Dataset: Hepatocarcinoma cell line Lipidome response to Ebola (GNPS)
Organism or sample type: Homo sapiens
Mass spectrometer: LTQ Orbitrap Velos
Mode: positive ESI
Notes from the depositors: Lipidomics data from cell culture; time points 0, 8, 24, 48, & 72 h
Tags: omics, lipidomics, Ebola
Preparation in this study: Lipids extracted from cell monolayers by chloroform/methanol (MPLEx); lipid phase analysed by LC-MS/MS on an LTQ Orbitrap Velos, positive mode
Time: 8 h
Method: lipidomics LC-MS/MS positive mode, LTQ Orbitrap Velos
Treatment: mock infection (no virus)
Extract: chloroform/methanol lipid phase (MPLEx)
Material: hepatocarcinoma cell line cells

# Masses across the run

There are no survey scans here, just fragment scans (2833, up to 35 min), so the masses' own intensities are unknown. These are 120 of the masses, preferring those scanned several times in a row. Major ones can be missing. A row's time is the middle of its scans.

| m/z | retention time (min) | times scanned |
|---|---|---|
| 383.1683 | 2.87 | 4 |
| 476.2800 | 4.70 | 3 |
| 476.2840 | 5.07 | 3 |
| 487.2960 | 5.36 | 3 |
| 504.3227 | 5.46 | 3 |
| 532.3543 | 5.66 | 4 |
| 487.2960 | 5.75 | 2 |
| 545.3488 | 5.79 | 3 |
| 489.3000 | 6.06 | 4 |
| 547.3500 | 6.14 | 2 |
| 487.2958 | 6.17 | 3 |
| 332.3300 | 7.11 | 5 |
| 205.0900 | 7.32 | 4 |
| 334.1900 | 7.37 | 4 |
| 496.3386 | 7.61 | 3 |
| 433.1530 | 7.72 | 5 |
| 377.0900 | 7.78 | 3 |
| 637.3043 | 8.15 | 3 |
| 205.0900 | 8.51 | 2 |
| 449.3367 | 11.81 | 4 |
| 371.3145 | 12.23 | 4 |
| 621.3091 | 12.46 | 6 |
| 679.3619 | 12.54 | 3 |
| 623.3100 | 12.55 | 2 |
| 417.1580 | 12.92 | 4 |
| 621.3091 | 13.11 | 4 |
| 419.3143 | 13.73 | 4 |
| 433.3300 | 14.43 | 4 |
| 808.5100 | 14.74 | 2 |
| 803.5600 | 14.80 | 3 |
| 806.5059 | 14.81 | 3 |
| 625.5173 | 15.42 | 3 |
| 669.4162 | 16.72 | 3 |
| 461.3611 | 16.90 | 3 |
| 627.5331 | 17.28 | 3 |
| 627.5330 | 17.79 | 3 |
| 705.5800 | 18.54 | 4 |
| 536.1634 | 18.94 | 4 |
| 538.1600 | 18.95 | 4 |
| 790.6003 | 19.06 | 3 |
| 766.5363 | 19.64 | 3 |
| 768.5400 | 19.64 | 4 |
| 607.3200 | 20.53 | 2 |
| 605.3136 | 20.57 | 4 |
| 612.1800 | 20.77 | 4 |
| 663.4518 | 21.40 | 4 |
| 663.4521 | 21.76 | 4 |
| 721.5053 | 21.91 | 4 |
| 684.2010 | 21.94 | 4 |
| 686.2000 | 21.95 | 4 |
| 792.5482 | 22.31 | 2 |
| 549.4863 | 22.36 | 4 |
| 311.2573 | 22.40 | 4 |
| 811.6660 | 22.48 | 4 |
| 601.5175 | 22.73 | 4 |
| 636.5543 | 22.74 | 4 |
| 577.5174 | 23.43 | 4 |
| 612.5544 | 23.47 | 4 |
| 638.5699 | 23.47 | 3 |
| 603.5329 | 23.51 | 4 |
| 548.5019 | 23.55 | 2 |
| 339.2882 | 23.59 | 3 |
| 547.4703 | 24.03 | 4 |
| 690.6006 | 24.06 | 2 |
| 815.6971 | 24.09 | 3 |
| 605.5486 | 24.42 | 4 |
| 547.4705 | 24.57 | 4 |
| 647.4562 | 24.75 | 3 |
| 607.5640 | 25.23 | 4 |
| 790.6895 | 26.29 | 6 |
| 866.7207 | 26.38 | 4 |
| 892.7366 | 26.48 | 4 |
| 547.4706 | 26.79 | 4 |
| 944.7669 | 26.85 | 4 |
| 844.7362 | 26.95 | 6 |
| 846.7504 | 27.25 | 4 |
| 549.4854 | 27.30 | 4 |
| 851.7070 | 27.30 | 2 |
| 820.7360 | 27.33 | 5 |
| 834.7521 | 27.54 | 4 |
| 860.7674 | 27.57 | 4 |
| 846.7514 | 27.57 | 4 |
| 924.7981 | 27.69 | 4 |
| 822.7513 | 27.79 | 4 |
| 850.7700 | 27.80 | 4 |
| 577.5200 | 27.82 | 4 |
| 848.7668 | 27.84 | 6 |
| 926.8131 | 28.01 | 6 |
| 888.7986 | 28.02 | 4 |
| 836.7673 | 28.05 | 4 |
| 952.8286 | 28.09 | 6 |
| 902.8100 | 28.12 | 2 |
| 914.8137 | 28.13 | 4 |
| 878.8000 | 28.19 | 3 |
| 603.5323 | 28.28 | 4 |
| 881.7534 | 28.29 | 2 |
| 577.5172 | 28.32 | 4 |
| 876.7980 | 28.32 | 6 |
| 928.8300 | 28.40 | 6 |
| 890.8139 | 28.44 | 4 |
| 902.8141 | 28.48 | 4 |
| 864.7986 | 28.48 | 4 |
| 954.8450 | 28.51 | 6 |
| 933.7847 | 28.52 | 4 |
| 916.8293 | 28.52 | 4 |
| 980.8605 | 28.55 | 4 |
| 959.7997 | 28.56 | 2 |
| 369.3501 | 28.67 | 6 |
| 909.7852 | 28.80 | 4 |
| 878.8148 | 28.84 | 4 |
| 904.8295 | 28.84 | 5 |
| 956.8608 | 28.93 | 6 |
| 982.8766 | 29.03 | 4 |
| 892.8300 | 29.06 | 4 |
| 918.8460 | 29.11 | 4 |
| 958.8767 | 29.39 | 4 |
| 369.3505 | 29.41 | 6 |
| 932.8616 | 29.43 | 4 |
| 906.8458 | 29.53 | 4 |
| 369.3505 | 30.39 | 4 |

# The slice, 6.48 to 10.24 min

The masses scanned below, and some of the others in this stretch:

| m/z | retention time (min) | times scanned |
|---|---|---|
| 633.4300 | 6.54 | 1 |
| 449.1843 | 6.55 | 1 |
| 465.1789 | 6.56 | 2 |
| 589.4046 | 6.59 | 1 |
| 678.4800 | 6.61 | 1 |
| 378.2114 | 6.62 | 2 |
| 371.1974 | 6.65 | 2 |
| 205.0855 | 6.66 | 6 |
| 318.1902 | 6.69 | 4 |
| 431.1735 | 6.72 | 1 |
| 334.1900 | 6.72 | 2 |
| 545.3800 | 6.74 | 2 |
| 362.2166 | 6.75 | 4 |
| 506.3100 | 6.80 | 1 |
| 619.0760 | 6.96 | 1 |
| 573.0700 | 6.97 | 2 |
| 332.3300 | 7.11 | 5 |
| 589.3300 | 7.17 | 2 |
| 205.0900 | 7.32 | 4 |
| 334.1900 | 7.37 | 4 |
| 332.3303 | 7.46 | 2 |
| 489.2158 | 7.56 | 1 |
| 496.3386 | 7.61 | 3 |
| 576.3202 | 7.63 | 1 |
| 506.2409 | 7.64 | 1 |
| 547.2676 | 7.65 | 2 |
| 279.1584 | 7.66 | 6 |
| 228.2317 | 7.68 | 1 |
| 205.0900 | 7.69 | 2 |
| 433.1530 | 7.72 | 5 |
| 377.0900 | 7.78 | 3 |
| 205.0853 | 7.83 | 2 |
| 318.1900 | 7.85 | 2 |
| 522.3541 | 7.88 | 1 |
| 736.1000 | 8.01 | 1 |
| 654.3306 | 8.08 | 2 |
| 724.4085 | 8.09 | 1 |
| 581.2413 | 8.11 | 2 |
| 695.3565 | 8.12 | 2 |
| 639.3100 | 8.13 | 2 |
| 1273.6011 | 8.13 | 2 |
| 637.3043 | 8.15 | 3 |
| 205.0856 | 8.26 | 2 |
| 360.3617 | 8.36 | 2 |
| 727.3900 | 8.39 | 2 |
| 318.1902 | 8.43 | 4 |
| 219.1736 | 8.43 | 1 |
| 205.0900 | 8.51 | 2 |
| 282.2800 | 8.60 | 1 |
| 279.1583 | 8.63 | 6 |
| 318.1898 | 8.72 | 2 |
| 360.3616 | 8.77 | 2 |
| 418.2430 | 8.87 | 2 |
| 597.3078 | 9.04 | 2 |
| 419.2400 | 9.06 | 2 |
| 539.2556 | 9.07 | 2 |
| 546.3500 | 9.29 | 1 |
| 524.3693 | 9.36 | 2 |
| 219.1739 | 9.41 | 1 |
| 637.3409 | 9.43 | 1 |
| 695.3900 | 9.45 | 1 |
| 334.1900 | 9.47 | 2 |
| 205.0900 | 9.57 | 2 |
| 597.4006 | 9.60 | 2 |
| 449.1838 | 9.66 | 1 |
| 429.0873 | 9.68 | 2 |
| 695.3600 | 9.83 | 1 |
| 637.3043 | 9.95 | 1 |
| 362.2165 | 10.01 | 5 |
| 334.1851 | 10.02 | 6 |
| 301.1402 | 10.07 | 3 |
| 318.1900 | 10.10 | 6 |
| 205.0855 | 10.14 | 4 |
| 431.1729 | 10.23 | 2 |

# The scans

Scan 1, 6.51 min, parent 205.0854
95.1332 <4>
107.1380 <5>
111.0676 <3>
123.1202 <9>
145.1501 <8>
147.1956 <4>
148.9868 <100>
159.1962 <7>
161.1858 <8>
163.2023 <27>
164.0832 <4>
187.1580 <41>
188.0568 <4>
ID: Ion formula C12H13O3+; adduct and structure open. This scan alone may not settle the call. Much of the strong signal is not assigned to this ion.

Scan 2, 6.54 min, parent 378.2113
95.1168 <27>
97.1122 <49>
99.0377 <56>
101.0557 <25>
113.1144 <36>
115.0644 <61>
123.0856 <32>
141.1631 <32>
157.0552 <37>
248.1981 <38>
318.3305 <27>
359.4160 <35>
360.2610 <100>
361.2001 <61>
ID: Tentative composition C17H32NO8+. This scan alone may not settle the call. Much of the strong signal is not assigned to this ion.

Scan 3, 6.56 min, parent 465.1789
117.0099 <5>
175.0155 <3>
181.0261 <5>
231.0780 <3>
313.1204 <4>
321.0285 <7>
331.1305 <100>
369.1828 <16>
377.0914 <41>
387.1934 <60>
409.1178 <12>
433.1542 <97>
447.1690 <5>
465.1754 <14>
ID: Mass differences fit CH4O to 433.1542, C4H8 to 409.1178. Candidate ion formulas, none certain: C20H35O8P2+, score 0.62. Top candidate: [M+H]+ of C20H34O8P2. If C20H35O8P2+: peaks explained: 447.1690 C20H33O7P2+, 433.1542 C19H31O7P2+, 409.1178 C16H27O8P2+, 377.0914 C15H23O7P2+, 369.1828 C19H30O5P+, 321.0285 C11H15O7P2+, 313.1204 C15H22O5P+, 181.0261 C5H10O5P+. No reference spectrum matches.

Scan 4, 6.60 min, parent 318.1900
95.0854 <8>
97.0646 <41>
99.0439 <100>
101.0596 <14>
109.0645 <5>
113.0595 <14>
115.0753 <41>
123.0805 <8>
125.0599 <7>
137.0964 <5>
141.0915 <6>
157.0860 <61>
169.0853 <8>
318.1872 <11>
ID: Likely formula C15H24O6 ([M+NH4]+, ion C15H28NO6+). Estimated probability 0.87.
Fragment ions:
95.0854: C7H11+
97.0646: C6H9O+
99.0439: C5H7O2+
101.0596: C5H9O2+
109.0645: C7H9O+
113.0595: C6H9O2+
115.0753: C6H11O2+
123.0805: C8H11O+
125.0599: C7H9O2+
137.0964: C9H13O+
141.0915: C8H13O2+
157.0860: C8H13O3+
169.0853: C9H13O3+
318.1872: precursor
Possible structures for C15H24O6 [M+NH4]+ (probability):
CC=COC1C(C2COC(C)(C)O2)OC2OC(C)(C)OC21: 11%
other: 89%

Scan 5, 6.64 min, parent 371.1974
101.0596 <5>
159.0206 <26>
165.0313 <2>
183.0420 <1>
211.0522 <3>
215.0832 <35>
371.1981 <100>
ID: Likely metal adduct ion. Estimated probability 0.51.

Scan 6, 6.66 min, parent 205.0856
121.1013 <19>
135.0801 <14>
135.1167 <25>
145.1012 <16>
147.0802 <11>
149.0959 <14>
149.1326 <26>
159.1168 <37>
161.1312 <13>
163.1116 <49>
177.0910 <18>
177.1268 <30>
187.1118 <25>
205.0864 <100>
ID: Tentative composition C12H13O3+. This scan alone may not settle the call.

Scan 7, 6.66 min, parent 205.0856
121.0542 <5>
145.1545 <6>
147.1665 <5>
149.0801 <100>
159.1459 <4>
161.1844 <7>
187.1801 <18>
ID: Tentative composition C12H13O3+. This scan alone may not settle the call. Much of the strong signal is not assigned to this ion.

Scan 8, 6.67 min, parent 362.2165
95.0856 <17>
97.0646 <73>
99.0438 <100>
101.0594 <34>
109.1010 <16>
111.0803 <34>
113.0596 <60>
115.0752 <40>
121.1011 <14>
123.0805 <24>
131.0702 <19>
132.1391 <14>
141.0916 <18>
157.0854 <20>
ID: Likely formula C17H28O7 ([M+NH4]+, ion C17H32NO7+). Estimated probability 0.78.
Fragment ions:
95.0856: C7H11+
97.0646: C6H9O+
99.0438: C5H7O2+
101.0594: C5H9O2+
109.1010: C8H13+
111.0803: C7H11O+
113.0596: C6H9O2+
115.0752: C6H11O2+
121.1011: C9H13+
123.0805: C8H11O+
131.0702: C6H11O3+
141.0916: C8H13O2+
157.0854: C8H13O3+

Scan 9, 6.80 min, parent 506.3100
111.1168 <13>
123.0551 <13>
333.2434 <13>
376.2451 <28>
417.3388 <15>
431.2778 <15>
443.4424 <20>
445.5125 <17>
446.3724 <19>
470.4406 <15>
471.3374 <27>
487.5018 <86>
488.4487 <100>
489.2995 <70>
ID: Fragments with one fitting formula: 123.0551 C6H7N2O+, 111.1168 C8H15+. No confident formula. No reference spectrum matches.

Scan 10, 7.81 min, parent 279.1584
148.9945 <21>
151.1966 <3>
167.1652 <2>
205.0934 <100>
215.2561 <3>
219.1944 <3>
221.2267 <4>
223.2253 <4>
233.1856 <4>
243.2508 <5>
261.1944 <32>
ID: Tentative composition C16H23O4+. Much of the strong signal is not assigned to this ion.

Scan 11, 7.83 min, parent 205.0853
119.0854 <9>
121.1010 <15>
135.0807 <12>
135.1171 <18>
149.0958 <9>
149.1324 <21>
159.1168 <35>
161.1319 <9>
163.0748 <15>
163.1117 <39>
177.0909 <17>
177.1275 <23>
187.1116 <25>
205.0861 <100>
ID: Tentative composition C12H13O3+. This scan alone may not settle the call.

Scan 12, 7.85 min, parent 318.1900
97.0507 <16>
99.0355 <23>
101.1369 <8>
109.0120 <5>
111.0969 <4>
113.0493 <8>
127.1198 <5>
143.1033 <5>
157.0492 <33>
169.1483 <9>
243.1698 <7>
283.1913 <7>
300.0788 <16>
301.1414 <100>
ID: Ion formula C15H28NO6+; adduct and structure open. This scan alone may not settle the call. Much of the strong signal is not assigned to this ion.

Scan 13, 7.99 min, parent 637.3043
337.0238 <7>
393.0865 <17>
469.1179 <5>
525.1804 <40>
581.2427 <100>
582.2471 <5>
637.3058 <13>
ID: Tentative composition C33H51O8P2+. This ion alone may not settle the call. Estimated probability 0.63.
Fragment ions:
337.0238: C11H15O8P2+
393.0865: C15H23O8P2+
469.1179: C21H27O8P2+
525.1804: C25H35O8P2+
581.2427: C29H43O8P2+
637.3058: precursor

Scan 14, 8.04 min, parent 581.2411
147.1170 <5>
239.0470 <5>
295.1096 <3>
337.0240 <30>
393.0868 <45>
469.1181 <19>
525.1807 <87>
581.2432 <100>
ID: Mass differences fit C4H8 to 525.1807. Fragments with one fitting formula: 147.1170 C11H15+. Candidate ion formulas, none certain: C29H43O8P2+, score 0.14. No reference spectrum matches.

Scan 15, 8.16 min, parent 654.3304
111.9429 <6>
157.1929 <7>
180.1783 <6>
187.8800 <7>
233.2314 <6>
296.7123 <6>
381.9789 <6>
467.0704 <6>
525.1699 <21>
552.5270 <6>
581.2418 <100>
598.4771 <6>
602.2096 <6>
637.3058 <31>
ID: Likely formula C33H50O8P2 ([M+NH4]+, ion C33H54NO8P2+). This scan alone may not settle the call. Estimated probability 0.75.
Fragment ions:
581.2418: C29H43O8P2+
637.3058: C33H51O8P2+
Possible structures for C33H50O8P2 [M+NH4]+ (probability):
CC(C)(C)c1ccc(OP2(=O)OCC3(CO2)COP(=O)(Oc2ccc(C(C)(C)C)cc2C(C)(C)C)OC3)c(C(C)(C)C)c1: 28%
other: 72%

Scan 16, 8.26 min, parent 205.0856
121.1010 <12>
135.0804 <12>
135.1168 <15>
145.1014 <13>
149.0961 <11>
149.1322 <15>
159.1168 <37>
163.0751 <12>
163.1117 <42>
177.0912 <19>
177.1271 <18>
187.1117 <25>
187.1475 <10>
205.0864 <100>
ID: Tentative composition C12H13O3+. This scan alone may not settle the call.

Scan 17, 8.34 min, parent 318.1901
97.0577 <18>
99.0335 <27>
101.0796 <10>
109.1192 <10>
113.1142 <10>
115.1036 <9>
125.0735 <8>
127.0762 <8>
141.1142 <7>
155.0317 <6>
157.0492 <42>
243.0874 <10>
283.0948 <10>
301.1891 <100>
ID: Tentative composition C15H28NO6+. Estimated probability 0.54.
Fragment ions:
127.0762: C7H11O2+
157.0492: C7H9O4+

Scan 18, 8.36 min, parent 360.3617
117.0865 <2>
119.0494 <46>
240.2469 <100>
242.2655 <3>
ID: Tentative composition C25H46N+. This scan alone may not settle the call. Much of the strong signal is not assigned to this ion.

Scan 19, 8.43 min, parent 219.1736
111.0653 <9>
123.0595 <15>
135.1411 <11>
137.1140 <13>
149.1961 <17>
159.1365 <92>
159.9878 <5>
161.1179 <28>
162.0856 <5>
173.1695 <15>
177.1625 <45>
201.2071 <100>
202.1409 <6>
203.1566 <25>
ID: Mass differences fit C2H2O to 177.1625, CH2O2 to 173.1695. No confident formula. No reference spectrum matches.

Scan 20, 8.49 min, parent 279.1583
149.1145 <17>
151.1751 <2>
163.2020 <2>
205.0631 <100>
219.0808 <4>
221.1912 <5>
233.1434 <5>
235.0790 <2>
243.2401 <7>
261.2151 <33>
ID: Ion formula C16H23O4+; adduct and structure open. This scan alone may not settle the call. Much of the strong signal is not assigned to this ion.

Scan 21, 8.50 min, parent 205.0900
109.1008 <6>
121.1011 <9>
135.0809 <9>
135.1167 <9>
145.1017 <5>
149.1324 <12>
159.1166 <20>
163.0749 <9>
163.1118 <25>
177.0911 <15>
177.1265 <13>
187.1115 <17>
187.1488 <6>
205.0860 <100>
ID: Fragments with one fitting formula: 159.1166 C12H15+, 109.1008 C8H13+. No confident formula. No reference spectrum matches.

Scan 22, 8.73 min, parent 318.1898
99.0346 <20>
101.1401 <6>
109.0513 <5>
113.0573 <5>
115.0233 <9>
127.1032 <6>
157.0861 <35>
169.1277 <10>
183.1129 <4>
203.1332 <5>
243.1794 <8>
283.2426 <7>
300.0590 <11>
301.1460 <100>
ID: Ion formula C15H28NO6+; adduct and structure open. This scan alone may not settle the call. Much of the strong signal is not assigned to this ion.

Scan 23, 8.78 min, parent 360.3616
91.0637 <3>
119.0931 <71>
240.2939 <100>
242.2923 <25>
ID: Tentative composition C25H46N+. Much of the strong signal is not assigned to this ion.

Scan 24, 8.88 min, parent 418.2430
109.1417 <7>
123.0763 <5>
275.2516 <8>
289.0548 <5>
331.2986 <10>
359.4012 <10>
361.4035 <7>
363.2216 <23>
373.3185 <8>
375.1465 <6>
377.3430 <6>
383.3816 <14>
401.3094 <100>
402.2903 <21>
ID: Tentative composition C20H36NO8+. This scan alone may not settle the call. Much of the strong signal is not assigned to this ion.

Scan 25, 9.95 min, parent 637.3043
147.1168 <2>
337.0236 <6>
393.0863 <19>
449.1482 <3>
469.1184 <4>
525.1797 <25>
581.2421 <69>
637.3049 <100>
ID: C29H49O15+ fits the precursor's mass; [M+H]+ of C29H48O15. Structure not assigned.
Fragment ions:
393.0863: C11H21O15+
469.1184: C17H25O15+
525.1797: C21H33O15+
581.2421: C25H41O15+
637.3049: precursor

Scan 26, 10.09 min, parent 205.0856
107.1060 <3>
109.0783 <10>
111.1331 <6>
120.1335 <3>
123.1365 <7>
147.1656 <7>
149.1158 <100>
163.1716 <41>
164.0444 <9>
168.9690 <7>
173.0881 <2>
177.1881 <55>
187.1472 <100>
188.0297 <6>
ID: Tentative composition C12H13O3+. This scan alone may not settle the call. Much of the strong signal is not assigned to this ion.

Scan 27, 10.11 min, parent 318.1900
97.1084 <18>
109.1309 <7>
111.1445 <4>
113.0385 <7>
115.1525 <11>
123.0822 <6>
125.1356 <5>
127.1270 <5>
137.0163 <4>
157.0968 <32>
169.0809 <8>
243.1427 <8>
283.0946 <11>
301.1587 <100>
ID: Ion formula C15H28NO6+; adduct and structure open. This scan alone may not settle the call.

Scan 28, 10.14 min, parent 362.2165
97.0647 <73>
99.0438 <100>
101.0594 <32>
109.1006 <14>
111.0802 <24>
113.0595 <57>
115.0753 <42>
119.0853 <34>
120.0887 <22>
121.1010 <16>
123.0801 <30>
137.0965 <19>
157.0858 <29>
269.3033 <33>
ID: Tentative composition C17H32NO7+. Estimated probability 0.59.
Fragment ions:
97.0647: C6H9O+
99.0438: C5H7O2+
101.0594: C5H9O2+
109.1006: C8H13+
111.0802: C7H11O+
113.0595: C6H9O2+
115.0753: C6H11O2+
119.0853: C9H11+
121.1010: C9H13+
123.0801: C8H11O+
137.0965: C9H13O+
157.0858: C8H13O3+

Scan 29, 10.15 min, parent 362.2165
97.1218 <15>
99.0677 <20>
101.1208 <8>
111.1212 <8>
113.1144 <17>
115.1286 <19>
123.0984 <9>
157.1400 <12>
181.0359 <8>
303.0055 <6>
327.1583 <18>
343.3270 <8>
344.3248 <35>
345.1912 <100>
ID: Ion formula C17H32NO7+; adduct and structure open. This scan alone may not settle the call. Estimated probability 0.94.
Fragment ions:
345.1912: C17H29O7+

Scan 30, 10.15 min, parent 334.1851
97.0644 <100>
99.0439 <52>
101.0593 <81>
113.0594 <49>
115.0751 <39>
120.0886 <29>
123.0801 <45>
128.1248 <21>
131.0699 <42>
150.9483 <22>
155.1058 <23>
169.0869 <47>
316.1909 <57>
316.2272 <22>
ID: Likely formula C15H24O7 ([M+NH4]+, ion C15H28NO7+). This scan alone may not settle the call. Estimated probability 0.75.
Fragment ions:
97.0644: C6H9O+
99.0439: C5H7O2+
101.0593: C5H9O2+
113.0594: C6H9O2+
115.0751: C6H11O2+
123.0801: C8H11O+
131.0699: C6H11O3+
155.1058: C9H15O2+

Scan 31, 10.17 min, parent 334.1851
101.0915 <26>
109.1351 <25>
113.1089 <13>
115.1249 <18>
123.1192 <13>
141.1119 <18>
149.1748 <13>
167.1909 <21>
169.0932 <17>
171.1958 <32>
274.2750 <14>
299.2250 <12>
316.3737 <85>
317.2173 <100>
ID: Ion formula C15H28NO7+; adduct and structure open. This scan alone may not settle the call. Much of the strong signal is not assigned to this ion.

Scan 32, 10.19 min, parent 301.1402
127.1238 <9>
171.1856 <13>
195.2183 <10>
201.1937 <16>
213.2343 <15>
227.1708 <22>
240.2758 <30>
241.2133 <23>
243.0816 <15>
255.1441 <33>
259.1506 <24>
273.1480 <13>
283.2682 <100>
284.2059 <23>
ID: Tentative composition C16H22NaO4+. This scan alone may not settle the call. Much of the strong signal is not assigned to this ion.

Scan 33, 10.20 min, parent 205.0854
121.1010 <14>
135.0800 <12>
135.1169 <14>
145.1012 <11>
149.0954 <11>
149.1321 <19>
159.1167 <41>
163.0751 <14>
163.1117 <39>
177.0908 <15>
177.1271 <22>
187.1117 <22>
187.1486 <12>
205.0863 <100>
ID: Tentative composition C12H13O3+. This scan alone may not settle the call.

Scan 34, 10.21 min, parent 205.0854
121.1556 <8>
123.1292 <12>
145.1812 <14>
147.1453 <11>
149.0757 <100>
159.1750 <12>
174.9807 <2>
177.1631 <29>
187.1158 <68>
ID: Tentative composition C12H13O3+. This scan alone may not settle the call. Much of the strong signal is not assigned to this ion.

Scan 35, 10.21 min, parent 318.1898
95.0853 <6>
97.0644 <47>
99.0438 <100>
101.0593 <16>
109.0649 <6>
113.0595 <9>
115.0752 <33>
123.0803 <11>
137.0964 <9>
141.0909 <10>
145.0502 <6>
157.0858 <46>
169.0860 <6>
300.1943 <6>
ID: Likely formula C15H24O6 ([M+NH4]+, ion C15H28NO6+). Estimated probability 0.87.
Fragment ions:
95.0853: C7H11+
97.0644: C6H9O+
99.0438: C5H7O2+
101.0593: C5H9O2+
109.0649: C7H9O+
113.0595: C6H9O2+
115.0752: C6H11O2+
123.0803: C8H11O+
137.0964: C9H13O+
141.0909: C8H13O2+
145.0502: C6H9O4+
157.0858: C8H13O3+
169.0860: C9H13O3+
Possible structures for C15H24O6 [M+NH4]+ (probability):
CC=COC1C(C2COC(C)(C)O2)OC2OC(C)(C)OC21: 11%
other: 89%

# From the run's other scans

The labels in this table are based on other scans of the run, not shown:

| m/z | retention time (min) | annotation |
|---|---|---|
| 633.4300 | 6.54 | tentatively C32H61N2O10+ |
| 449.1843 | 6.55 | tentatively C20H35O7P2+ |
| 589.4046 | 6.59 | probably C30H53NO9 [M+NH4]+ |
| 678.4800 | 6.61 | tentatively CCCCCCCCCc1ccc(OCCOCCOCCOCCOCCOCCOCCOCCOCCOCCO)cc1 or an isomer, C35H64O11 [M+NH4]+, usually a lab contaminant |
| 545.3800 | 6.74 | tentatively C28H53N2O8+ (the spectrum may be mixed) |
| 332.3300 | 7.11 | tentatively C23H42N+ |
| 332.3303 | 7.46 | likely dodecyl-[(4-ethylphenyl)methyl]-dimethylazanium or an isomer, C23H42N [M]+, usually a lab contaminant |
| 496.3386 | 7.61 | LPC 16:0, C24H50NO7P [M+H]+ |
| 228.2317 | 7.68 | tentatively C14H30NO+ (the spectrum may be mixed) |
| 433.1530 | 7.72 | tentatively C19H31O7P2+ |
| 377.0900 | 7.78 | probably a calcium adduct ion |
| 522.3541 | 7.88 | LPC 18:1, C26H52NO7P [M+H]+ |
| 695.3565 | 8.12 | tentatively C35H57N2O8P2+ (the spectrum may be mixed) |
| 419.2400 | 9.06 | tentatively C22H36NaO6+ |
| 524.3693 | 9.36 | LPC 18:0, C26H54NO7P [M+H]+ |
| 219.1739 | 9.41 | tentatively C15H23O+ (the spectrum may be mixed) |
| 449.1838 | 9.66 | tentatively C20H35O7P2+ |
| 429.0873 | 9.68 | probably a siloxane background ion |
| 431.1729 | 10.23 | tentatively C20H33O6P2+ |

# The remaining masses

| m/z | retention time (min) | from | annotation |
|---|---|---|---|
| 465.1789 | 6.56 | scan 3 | no label |
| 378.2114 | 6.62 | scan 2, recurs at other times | tentatively C17H32NO8+ (the spectrum may be mixed) (perhaps background, or a peak's tail) |
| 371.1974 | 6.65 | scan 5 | probably a metal adduct ion |
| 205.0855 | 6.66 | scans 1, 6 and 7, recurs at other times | probably C12H13O3+ (the spectrum may be mixed) (perhaps background, or a peak's tail) |
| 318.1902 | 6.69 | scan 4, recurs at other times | probably C15H24O6 [M+NH4]+ (perhaps background, or a peak's tail) |
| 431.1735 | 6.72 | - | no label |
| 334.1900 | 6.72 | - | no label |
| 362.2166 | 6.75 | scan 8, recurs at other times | probably C17H28O7 [M+NH4]+ (perhaps background, or a peak's tail) |
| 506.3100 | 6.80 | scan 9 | no label |
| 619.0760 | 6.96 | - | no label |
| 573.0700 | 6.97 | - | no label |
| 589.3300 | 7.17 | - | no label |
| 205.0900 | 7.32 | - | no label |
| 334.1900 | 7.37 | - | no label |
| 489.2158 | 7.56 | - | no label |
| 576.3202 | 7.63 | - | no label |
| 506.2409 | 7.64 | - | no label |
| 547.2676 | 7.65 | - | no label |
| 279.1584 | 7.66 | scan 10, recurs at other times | tentatively C16H23O4+ (the spectrum may be mixed) (perhaps background, or a peak's tail) |
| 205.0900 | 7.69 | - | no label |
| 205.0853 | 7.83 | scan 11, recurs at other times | tentatively C12H13O3+ (perhaps background, or a peak's tail) |
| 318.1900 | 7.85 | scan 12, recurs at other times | probably C15H28NO6+ (the spectrum may be mixed) (perhaps background, or a peak's tail) |
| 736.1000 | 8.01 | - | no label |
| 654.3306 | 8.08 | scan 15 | probably C33H50O8P2 [M+NH4]+ |
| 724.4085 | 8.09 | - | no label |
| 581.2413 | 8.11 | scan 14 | no label |
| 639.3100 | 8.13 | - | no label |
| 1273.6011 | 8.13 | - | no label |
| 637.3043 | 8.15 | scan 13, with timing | probably [M+H]+ of the molecule that gives 654.3306 (C33H50O8P2) |
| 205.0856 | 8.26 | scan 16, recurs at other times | tentatively C12H13O3+ (perhaps background, or a peak's tail) |
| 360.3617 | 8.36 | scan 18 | tentatively C25H46N+ (the spectrum may be mixed) |
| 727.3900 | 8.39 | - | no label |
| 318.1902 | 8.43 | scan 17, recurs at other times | tentatively C15H28NO6+ (perhaps background, or a peak's tail) |
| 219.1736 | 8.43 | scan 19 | no label |
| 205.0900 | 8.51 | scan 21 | no label |
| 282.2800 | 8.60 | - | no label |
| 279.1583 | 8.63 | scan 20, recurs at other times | probably C16H23O4+ (the spectrum may be mixed) (perhaps background, or a peak's tail) |
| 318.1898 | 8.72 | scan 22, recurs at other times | probably C15H28NO6+ (the spectrum may be mixed) (perhaps background, or a peak's tail) |
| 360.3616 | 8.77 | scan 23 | tentatively C25H46N+ (the spectrum may be mixed) |
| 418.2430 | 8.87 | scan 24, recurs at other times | tentatively C20H36NO8+ (the spectrum may be mixed) (perhaps background, or a peak's tail) |
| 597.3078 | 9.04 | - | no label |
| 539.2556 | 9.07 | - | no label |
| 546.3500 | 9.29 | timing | probably [M+Na]+ of the molecule that gives 524.3693 (LPC 18:0) |
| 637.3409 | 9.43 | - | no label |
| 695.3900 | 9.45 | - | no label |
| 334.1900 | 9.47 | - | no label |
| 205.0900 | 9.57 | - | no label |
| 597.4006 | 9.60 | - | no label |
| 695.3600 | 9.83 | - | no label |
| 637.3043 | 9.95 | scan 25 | probably C29H48O15 [M+H]+ |
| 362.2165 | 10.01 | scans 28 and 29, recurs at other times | tentatively C17H32NO7+ (perhaps background, or a peak's tail) |
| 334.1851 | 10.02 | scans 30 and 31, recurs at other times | probably C15H24O7 [M+NH4]+ (perhaps background, or a peak's tail) |
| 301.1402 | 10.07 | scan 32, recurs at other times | tentatively C16H22NaO4+ (the spectrum may be mixed) (perhaps background, or a peak's tail) |
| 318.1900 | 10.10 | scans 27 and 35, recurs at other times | probably C15H24O6 [M+NH4]+ (perhaps background, or a peak's tail) |
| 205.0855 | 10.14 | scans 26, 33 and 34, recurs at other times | tentatively C12H13O3+ (the spectrum may be mixed) (perhaps background, or a peak's tail) |

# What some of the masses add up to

- At 8.08 min, 2 masses probably come from one molecule, C33H50O8P2: 654.3306 [M+NH4]+ and 637.3043 [M+H]+.
- At 9.36 min, 2 masses probably come from one molecule, LPC 18:0 (C26H54NO7P): 524.3693 [M+H]+ and 546.3500 [M+Na]+.